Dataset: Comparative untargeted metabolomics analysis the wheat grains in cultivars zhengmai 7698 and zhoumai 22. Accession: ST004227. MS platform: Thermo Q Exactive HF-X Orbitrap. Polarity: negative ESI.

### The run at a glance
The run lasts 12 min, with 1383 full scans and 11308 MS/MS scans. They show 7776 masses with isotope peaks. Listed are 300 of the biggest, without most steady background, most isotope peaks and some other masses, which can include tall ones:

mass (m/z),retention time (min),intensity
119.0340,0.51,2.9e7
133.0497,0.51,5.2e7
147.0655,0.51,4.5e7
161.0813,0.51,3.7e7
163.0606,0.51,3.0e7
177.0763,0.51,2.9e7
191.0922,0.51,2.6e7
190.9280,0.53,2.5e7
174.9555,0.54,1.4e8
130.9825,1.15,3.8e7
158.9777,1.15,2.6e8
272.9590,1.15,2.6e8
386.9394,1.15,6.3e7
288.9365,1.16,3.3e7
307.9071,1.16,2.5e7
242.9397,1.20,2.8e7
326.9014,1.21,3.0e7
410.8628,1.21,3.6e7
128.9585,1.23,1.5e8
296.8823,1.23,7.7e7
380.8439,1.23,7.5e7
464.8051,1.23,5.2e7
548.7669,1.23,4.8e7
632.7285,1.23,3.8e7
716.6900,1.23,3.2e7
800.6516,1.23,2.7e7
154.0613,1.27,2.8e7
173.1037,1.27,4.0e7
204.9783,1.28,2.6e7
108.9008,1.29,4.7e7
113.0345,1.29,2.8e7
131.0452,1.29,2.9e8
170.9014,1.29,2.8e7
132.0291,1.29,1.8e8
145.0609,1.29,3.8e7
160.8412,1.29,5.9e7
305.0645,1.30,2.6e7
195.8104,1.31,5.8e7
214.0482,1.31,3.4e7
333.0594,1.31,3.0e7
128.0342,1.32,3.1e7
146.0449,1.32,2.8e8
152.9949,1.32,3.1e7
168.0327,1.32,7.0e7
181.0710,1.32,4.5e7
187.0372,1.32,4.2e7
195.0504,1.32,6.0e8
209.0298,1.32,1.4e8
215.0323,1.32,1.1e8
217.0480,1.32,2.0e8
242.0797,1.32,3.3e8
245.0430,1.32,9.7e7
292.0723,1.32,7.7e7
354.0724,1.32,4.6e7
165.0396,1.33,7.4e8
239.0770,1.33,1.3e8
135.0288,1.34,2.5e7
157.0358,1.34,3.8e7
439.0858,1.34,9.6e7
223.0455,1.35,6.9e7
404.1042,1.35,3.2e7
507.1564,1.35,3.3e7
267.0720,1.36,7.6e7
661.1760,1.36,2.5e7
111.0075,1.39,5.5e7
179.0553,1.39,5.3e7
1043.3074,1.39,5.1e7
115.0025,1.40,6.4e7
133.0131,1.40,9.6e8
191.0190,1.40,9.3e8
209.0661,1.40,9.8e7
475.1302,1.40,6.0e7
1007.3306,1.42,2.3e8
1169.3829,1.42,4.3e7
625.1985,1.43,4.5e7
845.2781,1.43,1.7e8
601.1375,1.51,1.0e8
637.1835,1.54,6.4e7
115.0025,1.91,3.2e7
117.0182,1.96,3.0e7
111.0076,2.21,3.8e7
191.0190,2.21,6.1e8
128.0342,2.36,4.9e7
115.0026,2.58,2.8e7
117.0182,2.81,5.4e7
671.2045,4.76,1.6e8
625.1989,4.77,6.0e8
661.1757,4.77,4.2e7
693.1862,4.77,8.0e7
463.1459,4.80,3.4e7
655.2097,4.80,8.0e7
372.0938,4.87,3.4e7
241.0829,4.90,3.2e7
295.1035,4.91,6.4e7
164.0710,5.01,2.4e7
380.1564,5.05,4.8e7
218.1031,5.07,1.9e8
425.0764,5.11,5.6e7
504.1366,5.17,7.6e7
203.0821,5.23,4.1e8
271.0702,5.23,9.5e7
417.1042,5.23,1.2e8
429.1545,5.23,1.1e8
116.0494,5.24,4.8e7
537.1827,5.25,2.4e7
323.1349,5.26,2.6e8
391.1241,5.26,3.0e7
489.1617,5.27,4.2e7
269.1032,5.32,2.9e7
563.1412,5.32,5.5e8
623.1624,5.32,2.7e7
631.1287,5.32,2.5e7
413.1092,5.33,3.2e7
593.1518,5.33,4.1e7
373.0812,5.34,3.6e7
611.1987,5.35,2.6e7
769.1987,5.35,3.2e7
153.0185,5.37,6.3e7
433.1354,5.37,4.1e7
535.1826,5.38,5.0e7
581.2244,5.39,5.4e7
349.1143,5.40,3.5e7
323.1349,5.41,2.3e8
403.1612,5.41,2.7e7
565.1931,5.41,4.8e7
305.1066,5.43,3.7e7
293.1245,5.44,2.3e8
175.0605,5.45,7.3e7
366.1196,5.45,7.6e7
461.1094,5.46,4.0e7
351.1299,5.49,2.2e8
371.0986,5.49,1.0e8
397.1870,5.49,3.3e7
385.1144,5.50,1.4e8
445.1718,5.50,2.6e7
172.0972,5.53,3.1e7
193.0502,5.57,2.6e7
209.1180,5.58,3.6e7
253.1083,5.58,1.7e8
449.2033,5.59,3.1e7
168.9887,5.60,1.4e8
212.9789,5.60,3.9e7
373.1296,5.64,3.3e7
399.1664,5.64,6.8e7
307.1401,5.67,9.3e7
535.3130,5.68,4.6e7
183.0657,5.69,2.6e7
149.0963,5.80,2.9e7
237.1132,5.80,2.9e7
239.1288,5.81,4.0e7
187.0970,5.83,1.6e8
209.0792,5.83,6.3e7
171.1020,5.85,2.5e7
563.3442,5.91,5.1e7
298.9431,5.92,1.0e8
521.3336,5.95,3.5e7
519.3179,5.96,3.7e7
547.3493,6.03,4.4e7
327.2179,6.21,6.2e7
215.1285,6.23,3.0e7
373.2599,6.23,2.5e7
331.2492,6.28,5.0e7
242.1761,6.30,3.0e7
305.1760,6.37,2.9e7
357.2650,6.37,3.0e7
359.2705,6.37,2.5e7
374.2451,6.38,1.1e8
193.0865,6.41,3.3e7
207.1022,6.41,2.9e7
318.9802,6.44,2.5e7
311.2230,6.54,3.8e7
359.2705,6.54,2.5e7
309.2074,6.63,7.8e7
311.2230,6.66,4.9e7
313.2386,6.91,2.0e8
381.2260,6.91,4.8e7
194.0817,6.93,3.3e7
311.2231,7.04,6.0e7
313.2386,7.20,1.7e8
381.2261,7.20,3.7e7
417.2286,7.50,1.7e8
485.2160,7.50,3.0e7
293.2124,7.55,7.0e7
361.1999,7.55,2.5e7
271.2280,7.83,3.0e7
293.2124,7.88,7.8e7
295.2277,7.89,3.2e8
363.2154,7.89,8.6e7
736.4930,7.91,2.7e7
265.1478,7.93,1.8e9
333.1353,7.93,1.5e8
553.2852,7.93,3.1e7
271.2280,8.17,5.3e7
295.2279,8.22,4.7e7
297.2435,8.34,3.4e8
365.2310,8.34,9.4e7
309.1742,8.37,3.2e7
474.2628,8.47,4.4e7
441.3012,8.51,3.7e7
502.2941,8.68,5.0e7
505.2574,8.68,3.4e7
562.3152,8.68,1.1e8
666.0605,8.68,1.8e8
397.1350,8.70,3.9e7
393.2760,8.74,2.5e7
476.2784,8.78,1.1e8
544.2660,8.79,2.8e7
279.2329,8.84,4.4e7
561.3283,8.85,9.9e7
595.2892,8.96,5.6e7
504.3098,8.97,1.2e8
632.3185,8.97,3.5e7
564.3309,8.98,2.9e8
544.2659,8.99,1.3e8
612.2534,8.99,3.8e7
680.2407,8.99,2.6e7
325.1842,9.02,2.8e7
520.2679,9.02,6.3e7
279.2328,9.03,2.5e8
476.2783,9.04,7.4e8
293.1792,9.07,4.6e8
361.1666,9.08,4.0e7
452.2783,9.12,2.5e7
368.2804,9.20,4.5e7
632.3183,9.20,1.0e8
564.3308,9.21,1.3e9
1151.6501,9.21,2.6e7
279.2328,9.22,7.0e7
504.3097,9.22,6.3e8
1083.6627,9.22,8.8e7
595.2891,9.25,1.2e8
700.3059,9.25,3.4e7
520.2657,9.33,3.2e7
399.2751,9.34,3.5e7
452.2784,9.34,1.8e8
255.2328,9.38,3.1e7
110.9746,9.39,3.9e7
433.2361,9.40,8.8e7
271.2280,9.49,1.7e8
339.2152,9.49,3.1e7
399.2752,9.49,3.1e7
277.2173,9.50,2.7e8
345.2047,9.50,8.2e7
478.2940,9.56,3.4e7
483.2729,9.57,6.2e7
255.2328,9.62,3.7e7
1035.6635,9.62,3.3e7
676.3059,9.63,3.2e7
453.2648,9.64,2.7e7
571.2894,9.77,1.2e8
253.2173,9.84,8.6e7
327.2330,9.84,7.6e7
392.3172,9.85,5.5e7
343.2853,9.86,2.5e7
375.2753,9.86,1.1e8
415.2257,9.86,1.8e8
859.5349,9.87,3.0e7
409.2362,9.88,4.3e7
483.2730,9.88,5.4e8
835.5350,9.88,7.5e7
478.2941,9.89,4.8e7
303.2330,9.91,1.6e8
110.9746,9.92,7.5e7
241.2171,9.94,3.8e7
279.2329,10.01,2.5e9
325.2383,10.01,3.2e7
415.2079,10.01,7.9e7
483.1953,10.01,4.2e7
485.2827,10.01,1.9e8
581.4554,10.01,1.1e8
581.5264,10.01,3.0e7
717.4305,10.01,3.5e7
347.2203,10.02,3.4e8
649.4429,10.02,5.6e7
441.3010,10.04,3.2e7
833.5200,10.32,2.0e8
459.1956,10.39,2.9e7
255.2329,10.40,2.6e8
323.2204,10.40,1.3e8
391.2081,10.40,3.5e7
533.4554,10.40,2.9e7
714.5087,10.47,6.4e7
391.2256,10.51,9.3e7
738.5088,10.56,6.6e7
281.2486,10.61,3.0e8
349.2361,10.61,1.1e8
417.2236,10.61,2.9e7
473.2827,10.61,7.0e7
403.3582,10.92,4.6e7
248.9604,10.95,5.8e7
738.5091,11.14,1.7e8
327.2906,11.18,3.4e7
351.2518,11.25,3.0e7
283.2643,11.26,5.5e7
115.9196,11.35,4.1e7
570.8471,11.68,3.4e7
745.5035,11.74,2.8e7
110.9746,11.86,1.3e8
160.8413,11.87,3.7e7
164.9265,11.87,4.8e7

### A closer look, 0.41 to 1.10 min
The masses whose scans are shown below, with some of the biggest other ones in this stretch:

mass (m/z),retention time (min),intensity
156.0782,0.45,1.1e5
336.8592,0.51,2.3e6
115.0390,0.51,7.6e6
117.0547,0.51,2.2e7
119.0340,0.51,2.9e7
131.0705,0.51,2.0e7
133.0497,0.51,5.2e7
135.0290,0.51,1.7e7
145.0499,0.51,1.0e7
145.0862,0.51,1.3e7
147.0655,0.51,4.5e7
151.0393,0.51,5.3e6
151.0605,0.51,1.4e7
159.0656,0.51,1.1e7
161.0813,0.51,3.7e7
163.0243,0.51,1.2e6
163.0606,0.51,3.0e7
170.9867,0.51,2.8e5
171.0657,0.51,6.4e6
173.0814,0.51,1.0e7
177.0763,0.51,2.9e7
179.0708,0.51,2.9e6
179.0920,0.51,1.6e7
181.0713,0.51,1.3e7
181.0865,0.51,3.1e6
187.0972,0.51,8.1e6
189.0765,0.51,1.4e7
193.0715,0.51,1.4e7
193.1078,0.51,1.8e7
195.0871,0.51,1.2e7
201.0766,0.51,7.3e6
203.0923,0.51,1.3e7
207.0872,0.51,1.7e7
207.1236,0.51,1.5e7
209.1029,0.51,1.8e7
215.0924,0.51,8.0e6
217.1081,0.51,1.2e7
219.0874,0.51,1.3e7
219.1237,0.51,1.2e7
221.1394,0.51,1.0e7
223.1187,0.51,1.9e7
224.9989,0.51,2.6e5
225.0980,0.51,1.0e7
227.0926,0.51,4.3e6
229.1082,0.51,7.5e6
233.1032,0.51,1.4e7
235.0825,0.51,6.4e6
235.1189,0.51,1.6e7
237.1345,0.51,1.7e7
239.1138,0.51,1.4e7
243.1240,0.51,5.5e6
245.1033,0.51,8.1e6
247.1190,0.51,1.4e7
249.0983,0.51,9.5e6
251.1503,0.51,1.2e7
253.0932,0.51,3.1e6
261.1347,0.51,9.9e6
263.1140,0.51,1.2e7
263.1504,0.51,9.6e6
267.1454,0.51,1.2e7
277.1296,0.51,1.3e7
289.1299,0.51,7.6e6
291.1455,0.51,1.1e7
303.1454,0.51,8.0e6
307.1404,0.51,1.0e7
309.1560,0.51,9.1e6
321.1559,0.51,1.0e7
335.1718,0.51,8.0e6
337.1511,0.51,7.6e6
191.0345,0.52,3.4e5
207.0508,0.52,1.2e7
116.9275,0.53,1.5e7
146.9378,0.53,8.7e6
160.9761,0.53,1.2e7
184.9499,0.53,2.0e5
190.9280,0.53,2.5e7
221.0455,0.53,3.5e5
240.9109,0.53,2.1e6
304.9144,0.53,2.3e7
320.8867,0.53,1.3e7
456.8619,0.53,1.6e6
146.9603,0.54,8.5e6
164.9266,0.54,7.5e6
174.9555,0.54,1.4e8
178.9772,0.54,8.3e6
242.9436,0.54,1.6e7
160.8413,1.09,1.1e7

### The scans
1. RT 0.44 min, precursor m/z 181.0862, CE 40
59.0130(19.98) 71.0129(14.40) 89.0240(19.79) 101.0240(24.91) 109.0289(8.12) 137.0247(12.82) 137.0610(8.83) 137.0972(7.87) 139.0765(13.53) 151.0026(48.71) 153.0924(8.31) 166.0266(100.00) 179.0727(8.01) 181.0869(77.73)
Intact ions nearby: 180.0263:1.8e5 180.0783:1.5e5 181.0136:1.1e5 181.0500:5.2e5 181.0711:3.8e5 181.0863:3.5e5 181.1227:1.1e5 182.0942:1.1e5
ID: Formula: undetermined. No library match. The spectrum may be mixed.

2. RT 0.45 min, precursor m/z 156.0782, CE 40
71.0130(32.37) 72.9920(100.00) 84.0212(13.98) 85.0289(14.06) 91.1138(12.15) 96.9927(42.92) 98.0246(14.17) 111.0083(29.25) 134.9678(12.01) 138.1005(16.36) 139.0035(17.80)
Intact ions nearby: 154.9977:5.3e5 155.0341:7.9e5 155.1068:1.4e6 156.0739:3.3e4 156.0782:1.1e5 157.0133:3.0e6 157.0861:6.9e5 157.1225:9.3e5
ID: Formula: undetermined. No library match. The spectrum may be mixed.

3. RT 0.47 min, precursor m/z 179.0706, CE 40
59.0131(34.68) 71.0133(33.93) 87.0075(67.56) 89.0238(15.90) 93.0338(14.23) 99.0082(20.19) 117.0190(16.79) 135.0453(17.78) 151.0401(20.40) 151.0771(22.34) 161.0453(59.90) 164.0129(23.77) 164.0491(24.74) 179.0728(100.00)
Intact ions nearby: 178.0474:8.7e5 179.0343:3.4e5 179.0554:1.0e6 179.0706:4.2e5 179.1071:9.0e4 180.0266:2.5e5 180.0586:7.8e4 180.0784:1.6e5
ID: Formula: undetermined. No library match. The spectrum may be mixed.

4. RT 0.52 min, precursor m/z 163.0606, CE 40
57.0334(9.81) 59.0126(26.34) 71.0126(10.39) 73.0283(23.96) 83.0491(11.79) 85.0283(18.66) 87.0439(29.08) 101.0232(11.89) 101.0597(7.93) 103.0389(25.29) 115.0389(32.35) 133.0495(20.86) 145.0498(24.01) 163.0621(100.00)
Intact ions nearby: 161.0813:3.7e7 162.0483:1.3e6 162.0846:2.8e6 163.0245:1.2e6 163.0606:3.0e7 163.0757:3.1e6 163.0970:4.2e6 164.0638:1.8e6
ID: Neutral losses: H2O to 145.0498, CH2O to 133.0495, C2H4O2 to 103.0389. Formula: undetermined. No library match.

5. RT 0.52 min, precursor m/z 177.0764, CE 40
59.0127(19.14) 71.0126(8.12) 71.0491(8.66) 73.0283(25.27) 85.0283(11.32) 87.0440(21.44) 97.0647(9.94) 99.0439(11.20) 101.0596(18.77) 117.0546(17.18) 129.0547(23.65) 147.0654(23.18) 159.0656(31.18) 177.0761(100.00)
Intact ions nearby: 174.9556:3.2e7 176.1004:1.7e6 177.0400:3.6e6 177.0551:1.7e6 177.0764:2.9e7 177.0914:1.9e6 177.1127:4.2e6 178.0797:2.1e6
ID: The ion is C7H13O5-. (p = 0.98)

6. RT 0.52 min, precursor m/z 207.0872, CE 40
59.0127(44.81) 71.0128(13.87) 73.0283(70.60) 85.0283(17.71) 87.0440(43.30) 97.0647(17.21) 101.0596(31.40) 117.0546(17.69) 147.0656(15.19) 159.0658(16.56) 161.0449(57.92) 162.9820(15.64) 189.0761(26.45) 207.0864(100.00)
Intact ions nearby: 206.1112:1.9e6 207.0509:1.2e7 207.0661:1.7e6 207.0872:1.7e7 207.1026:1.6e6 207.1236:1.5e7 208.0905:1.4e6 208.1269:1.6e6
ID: Neutral losses: H2O to 189.0761, C2H6O to 161.0449. Tentative composition C8H15O6-. Another ion of the same compound would help confirm this. (p = 0.75) The spectrum may be mixed.

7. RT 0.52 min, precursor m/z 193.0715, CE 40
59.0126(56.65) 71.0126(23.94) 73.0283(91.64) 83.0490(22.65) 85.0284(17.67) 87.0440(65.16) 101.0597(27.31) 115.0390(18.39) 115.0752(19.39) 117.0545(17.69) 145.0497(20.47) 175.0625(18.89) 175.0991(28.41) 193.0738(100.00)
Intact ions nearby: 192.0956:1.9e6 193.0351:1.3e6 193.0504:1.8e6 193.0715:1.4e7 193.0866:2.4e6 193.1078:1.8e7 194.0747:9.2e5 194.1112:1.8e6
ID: Comes out with scan 6, and the two masses fit one molecule, C6H12O4, as [M+CH3COO]- there and [M+HCOO]- here. That would make the ion C7H13O6-.

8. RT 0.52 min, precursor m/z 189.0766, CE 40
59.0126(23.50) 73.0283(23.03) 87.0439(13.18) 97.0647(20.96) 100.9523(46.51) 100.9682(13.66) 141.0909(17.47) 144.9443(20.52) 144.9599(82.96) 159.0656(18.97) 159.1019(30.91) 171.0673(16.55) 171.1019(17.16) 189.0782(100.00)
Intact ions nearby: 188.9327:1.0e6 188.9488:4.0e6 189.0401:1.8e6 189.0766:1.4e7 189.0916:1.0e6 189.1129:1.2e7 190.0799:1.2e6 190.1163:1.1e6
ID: Formula: undetermined. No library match. The spectrum may be mixed.

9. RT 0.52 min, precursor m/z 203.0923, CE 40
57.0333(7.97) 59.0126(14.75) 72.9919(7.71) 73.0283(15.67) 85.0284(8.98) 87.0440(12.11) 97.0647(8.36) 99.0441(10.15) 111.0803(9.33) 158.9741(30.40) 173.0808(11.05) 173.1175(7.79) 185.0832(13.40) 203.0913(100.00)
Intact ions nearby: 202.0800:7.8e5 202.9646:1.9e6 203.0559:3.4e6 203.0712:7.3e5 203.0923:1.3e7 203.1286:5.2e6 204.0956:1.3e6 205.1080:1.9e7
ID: Neutral losses: CH2O to 173.0808, C6H10O4 to 57.0333. Tentative composition C9H15O5-. Another ion of the same compound would help confirm this. (p = 0.77)

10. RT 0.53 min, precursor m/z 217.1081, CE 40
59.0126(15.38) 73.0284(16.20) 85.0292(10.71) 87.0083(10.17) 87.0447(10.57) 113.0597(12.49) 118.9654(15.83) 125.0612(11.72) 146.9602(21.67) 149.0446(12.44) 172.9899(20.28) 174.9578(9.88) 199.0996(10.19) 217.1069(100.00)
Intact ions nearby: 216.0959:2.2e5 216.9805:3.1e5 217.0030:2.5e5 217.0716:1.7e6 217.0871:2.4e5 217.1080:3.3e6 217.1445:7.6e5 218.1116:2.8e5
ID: Neutral losses: C5H8 to 149.0446. Fragments: 113.0597 C6H9O2-, 73.0284 C3H5O2-, 59.0126 C2H3O2-. Tentative composition C10H17O5-. (p = 0.86) The spectrum may be mixed.

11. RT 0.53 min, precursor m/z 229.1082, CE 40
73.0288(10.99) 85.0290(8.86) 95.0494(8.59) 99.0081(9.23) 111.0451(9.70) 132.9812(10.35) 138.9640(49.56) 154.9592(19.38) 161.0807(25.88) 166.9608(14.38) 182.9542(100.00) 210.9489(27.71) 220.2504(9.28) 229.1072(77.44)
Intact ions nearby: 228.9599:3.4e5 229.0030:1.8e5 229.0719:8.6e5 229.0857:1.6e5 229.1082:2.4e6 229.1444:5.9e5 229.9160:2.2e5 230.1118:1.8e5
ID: Tentative composition C11H17O5-. Some main peaks are unassigned, so the spectrum may be mixed. The spectrum may be mixed.

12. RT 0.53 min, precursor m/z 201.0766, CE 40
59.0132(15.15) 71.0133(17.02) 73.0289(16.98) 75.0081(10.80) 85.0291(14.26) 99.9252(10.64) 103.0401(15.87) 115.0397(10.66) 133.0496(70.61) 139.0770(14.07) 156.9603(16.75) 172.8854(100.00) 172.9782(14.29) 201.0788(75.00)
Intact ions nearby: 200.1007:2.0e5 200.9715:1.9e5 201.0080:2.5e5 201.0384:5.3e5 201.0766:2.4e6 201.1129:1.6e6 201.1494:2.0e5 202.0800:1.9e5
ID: Formula: undetermined. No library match. The spectrum may be mixed.

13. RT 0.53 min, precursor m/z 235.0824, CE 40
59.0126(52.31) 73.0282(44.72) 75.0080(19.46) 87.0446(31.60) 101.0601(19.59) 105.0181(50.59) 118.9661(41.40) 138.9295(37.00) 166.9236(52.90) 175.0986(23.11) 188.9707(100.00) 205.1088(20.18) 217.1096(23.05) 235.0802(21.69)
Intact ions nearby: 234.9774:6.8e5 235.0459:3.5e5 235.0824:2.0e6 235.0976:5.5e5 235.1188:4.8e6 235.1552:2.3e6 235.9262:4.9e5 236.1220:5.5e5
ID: Neutral losses: C6H10O5 to 73.0282. Tentative composition C9H15O7-. (p = 0.69) The spectrum may be mixed.

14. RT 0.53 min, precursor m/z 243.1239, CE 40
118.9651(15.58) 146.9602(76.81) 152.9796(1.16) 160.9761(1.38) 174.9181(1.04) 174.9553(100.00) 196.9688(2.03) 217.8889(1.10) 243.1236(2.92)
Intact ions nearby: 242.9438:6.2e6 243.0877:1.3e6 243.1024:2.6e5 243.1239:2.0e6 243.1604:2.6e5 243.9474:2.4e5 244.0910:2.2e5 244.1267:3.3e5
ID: Tentative composition C12H19O5-. Another ion of the same compound would help confirm this. Some main peaks are unassigned, so the spectrum may be mixed. The spectrum may be mixed.

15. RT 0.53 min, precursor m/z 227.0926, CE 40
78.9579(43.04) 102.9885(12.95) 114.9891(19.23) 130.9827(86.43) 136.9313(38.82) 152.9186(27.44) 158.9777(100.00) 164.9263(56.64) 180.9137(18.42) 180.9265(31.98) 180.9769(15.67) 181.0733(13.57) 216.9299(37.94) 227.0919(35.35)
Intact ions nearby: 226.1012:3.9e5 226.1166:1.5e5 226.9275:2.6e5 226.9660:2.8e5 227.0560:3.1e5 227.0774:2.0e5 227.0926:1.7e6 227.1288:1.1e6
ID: Tentative composition C11H15O5-. Some main peaks are unassigned, so the spectrum may be mixed. The spectrum may be mixed.

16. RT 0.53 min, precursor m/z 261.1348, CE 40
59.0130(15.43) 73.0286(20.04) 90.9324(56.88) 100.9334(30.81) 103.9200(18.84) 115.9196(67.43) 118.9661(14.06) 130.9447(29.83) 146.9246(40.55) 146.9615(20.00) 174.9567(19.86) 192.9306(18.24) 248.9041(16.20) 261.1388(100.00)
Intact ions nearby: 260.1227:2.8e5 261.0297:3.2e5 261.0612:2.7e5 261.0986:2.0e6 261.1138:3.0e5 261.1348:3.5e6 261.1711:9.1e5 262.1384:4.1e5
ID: Formula: undetermined. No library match. The spectrum may be mixed.

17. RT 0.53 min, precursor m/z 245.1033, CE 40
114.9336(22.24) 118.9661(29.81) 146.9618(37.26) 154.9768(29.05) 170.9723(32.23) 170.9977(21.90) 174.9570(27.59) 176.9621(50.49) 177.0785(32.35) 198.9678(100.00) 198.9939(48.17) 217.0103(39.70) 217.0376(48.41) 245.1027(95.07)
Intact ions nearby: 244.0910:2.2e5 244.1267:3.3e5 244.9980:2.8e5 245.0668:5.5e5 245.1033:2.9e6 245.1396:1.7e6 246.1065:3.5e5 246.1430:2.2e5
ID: Formula: undetermined. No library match. The spectrum may be mixed.

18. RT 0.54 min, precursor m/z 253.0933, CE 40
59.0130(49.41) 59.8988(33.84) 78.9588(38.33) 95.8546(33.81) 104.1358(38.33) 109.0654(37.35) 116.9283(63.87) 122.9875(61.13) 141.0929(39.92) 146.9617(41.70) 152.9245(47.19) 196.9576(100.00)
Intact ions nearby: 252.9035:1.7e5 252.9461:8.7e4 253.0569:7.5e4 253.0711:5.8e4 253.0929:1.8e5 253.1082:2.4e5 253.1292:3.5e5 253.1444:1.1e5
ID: Tentative composition C9H17O8-. Another ion of the same compound would help confirm this. Some main peaks are unassigned, so the spectrum may be mixed. The spectrum may be mixed.

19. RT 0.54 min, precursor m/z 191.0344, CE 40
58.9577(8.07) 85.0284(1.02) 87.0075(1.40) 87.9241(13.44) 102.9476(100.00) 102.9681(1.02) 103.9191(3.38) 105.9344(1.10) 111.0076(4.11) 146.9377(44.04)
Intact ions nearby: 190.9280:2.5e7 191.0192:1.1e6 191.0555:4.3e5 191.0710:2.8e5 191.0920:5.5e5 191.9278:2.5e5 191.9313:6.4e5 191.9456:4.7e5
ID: Reads as inorganic or metal-containing ion. (p = 0.80) The spectrum may be mixed.

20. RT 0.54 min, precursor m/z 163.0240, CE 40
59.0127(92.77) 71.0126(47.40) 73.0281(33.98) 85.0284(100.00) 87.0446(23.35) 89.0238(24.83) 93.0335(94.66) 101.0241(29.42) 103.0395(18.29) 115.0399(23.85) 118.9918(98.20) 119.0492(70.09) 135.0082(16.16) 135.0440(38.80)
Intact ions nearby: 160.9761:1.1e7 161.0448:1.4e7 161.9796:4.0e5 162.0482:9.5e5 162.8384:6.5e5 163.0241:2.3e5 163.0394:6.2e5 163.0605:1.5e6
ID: Formula: undetermined. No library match. The spectrum may be mixed.

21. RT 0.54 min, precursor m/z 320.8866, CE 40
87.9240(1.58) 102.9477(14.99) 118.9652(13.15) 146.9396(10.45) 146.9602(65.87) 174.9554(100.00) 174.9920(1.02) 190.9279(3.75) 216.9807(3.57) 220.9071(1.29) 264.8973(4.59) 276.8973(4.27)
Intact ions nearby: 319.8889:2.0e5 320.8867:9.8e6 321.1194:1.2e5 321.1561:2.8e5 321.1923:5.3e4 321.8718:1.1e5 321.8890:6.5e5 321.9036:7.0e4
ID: Reads as inorganic or metal-containing ion. (p = 0.80)

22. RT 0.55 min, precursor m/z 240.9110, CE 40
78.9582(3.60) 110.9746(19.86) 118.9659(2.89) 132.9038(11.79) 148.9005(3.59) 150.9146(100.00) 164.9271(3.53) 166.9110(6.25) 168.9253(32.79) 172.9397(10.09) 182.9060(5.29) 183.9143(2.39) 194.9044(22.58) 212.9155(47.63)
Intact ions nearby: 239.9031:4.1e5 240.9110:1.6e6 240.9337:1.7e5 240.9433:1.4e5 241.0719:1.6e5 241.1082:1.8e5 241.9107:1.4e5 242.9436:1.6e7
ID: Reads as inorganic or metal-containing ion. (p = 0.80)

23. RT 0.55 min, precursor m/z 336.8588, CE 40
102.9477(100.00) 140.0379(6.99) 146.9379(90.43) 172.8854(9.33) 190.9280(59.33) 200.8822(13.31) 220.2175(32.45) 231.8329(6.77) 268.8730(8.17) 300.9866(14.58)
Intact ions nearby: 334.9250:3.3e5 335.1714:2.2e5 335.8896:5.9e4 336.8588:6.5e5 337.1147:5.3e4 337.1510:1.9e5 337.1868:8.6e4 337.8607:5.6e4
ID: Reads as inorganic or metal-containing ion. (p = 0.80)

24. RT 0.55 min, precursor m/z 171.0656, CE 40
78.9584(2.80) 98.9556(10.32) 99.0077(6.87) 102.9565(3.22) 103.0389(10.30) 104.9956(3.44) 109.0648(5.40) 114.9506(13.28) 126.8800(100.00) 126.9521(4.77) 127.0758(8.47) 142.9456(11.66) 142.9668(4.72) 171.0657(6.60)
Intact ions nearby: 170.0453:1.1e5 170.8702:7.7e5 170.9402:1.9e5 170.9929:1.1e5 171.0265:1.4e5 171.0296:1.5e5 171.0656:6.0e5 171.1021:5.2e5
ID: Tentative composition C8H11O4-. Another ion of the same compound would help confirm this. Some main peaks are unassigned, so the spectrum may be mixed. The spectrum may be mixed.

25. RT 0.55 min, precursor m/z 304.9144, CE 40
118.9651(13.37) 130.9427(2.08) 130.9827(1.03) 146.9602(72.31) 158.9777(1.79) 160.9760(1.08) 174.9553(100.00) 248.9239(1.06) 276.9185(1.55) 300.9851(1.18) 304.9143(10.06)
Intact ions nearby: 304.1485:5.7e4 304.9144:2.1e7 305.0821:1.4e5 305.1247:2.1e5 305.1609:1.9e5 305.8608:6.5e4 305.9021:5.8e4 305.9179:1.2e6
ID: Reads as inorganic or metal-containing ion. (p = 0.80)

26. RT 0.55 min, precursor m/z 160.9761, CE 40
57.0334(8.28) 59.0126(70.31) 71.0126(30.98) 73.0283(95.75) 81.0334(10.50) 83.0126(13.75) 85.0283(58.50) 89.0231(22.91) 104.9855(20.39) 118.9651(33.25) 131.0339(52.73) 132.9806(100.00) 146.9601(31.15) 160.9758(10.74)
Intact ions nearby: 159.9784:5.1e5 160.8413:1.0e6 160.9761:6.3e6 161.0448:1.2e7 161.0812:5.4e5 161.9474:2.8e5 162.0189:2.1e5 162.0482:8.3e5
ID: Neutral losses: CO to 132.9806, C2H2O to 118.9651. Formula: undetermined. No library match. The spectrum may be mixed.

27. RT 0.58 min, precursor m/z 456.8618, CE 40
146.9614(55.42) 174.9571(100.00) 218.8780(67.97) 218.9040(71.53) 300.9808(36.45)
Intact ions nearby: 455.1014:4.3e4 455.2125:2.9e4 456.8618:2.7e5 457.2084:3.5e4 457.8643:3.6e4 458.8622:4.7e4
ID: Reads as inorganic or metal-containing ion. (p = 0.65)

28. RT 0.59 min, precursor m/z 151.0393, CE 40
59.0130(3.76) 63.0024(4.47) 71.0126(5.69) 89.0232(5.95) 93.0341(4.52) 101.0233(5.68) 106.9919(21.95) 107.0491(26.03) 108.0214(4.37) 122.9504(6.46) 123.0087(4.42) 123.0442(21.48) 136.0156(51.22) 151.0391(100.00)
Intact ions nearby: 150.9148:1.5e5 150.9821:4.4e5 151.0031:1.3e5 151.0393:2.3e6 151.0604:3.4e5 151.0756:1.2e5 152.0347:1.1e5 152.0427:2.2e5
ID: Assigned ions: 123.0442 C7H7O2-, 107.0491 C7H7O-, 71.0126 C3H3O2-. Likely formula C8H8O3 ([M-H]-, ion C8H7O3-). (p = 0.92)

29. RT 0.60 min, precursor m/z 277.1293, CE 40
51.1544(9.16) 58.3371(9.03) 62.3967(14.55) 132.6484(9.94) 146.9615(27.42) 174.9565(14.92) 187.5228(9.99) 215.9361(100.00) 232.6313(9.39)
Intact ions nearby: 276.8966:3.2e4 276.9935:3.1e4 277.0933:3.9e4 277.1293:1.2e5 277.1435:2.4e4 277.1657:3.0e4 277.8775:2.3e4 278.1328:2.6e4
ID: Tentative composition C12H21O7-. Another ion of the same compound would help confirm this. Some main peaks are unassigned, so the spectrum may be mixed. The spectrum may be mixed.

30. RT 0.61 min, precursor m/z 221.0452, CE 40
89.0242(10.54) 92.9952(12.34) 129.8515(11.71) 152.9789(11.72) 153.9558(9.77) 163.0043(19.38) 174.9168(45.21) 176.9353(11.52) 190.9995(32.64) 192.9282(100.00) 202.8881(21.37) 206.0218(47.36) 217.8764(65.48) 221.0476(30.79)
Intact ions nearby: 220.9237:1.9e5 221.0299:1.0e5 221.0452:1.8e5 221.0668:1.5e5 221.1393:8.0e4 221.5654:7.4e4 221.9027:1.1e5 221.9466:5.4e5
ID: Tentative composition C11H9O5-. A better scan would help confirm this. Some main peaks are unassigned, so the spectrum may be mixed. The spectrum may be mixed.

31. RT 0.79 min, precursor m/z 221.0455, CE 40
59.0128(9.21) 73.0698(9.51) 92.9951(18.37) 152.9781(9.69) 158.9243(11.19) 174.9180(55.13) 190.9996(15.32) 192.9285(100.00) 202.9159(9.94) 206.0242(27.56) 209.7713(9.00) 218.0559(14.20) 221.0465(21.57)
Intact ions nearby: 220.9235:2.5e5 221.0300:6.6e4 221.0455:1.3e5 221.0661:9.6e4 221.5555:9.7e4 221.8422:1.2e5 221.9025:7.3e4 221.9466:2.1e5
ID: Tentative composition C11H9O5-. Some main peaks are unassigned, so the spectrum may be mixed. The spectrum may be mixed.

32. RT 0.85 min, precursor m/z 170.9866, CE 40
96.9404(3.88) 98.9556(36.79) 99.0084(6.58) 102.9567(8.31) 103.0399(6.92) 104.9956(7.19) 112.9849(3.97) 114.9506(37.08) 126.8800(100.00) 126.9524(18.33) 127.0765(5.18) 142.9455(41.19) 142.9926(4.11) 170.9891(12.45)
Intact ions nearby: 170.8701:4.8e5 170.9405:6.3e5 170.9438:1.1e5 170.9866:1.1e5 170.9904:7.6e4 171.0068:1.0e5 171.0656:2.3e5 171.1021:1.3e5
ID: Formula: undetermined. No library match. The spectrum may be mixed.

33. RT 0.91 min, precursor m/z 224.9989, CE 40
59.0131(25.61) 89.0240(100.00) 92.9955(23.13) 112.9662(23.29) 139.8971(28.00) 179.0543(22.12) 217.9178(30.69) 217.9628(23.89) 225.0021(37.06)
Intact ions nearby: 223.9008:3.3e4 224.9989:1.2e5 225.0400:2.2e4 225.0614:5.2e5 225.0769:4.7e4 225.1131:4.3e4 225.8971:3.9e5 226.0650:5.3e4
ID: Formula: undetermined. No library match. The spectrum may be mixed.

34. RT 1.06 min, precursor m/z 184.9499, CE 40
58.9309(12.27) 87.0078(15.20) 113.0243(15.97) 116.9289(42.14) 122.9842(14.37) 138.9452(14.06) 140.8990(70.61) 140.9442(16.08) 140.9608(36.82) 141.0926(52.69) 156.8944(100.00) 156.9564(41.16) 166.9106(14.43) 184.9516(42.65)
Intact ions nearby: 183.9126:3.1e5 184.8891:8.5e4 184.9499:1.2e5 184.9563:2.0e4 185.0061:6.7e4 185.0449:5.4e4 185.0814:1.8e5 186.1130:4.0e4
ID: Reads as inorganic or metal-containing ion. (p = 0.80) The spectrum may be mixed.

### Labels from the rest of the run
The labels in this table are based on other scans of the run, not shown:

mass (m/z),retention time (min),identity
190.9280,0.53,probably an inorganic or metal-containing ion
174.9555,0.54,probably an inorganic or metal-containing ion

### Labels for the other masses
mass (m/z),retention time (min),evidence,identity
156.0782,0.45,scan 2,unknown
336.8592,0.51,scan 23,probably an inorganic or metal-containing ion
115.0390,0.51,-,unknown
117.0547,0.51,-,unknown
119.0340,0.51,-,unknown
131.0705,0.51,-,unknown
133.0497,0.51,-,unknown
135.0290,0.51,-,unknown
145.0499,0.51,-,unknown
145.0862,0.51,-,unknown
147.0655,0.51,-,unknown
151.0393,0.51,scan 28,probably C8H8O3 [M-H]-
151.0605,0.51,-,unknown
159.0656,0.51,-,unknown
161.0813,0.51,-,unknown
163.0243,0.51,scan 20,unknown
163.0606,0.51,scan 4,unknown
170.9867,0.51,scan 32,unknown
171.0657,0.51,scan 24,tentatively C8H11O4- (the spectrum may be mixed)
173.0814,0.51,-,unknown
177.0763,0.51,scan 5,C7H13O5-
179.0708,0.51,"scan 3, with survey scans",probably an isotope peak of 177.0763
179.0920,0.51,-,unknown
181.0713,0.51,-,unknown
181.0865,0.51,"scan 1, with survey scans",probably an isotope peak of 179.0920
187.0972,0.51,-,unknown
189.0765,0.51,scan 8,unknown
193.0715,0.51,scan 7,C7H13O6-
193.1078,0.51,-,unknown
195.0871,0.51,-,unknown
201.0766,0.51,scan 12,unknown
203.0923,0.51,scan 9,tentatively C9H15O5-
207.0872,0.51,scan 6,tentatively C8H15O6- (the spectrum may be mixed)
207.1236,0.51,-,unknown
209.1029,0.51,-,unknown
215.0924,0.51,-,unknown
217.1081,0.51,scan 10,tentatively C10H17O5- (the spectrum may be mixed)
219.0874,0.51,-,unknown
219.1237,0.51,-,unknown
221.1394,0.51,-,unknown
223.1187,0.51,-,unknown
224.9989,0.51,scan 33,unknown
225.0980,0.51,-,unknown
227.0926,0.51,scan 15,tentatively C11H15O5- (the spectrum may be mixed)
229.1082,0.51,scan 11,tentatively C11H17O5- (the spectrum may be mixed)
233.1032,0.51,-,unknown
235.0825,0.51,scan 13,tentatively C9H15O7- (the spectrum may be mixed)
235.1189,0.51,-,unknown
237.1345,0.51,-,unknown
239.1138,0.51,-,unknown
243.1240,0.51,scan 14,tentatively C12H19O5- (the spectrum may be mixed)
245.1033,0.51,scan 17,unknown
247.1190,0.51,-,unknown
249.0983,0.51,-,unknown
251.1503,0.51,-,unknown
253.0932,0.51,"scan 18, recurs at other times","tentatively C9H17O8- (the spectrum may be mixed) (perhaps background, or a peak's tail)"
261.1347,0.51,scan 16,unknown
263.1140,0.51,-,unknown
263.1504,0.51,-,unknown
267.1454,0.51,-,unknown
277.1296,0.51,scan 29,tentatively C12H21O7- (the spectrum may be mixed)
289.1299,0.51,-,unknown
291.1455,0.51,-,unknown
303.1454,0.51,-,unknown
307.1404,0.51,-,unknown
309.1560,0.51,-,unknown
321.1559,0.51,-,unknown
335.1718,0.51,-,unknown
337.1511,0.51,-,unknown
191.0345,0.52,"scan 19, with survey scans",probably an isotope peak of 189.0401
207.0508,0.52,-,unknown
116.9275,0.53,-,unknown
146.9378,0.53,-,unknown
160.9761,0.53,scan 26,unknown
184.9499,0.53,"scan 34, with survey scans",probably an isotope peak of 182.9542
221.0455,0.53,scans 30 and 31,tentatively C11H9O5- (the spectrum may be mixed)
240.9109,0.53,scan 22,probably an inorganic or metal-containing ion
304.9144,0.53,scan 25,probably an inorganic or metal-containing ion
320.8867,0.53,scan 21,probably an inorganic or metal-containing ion
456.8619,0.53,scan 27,probably an inorganic or metal-containing ion
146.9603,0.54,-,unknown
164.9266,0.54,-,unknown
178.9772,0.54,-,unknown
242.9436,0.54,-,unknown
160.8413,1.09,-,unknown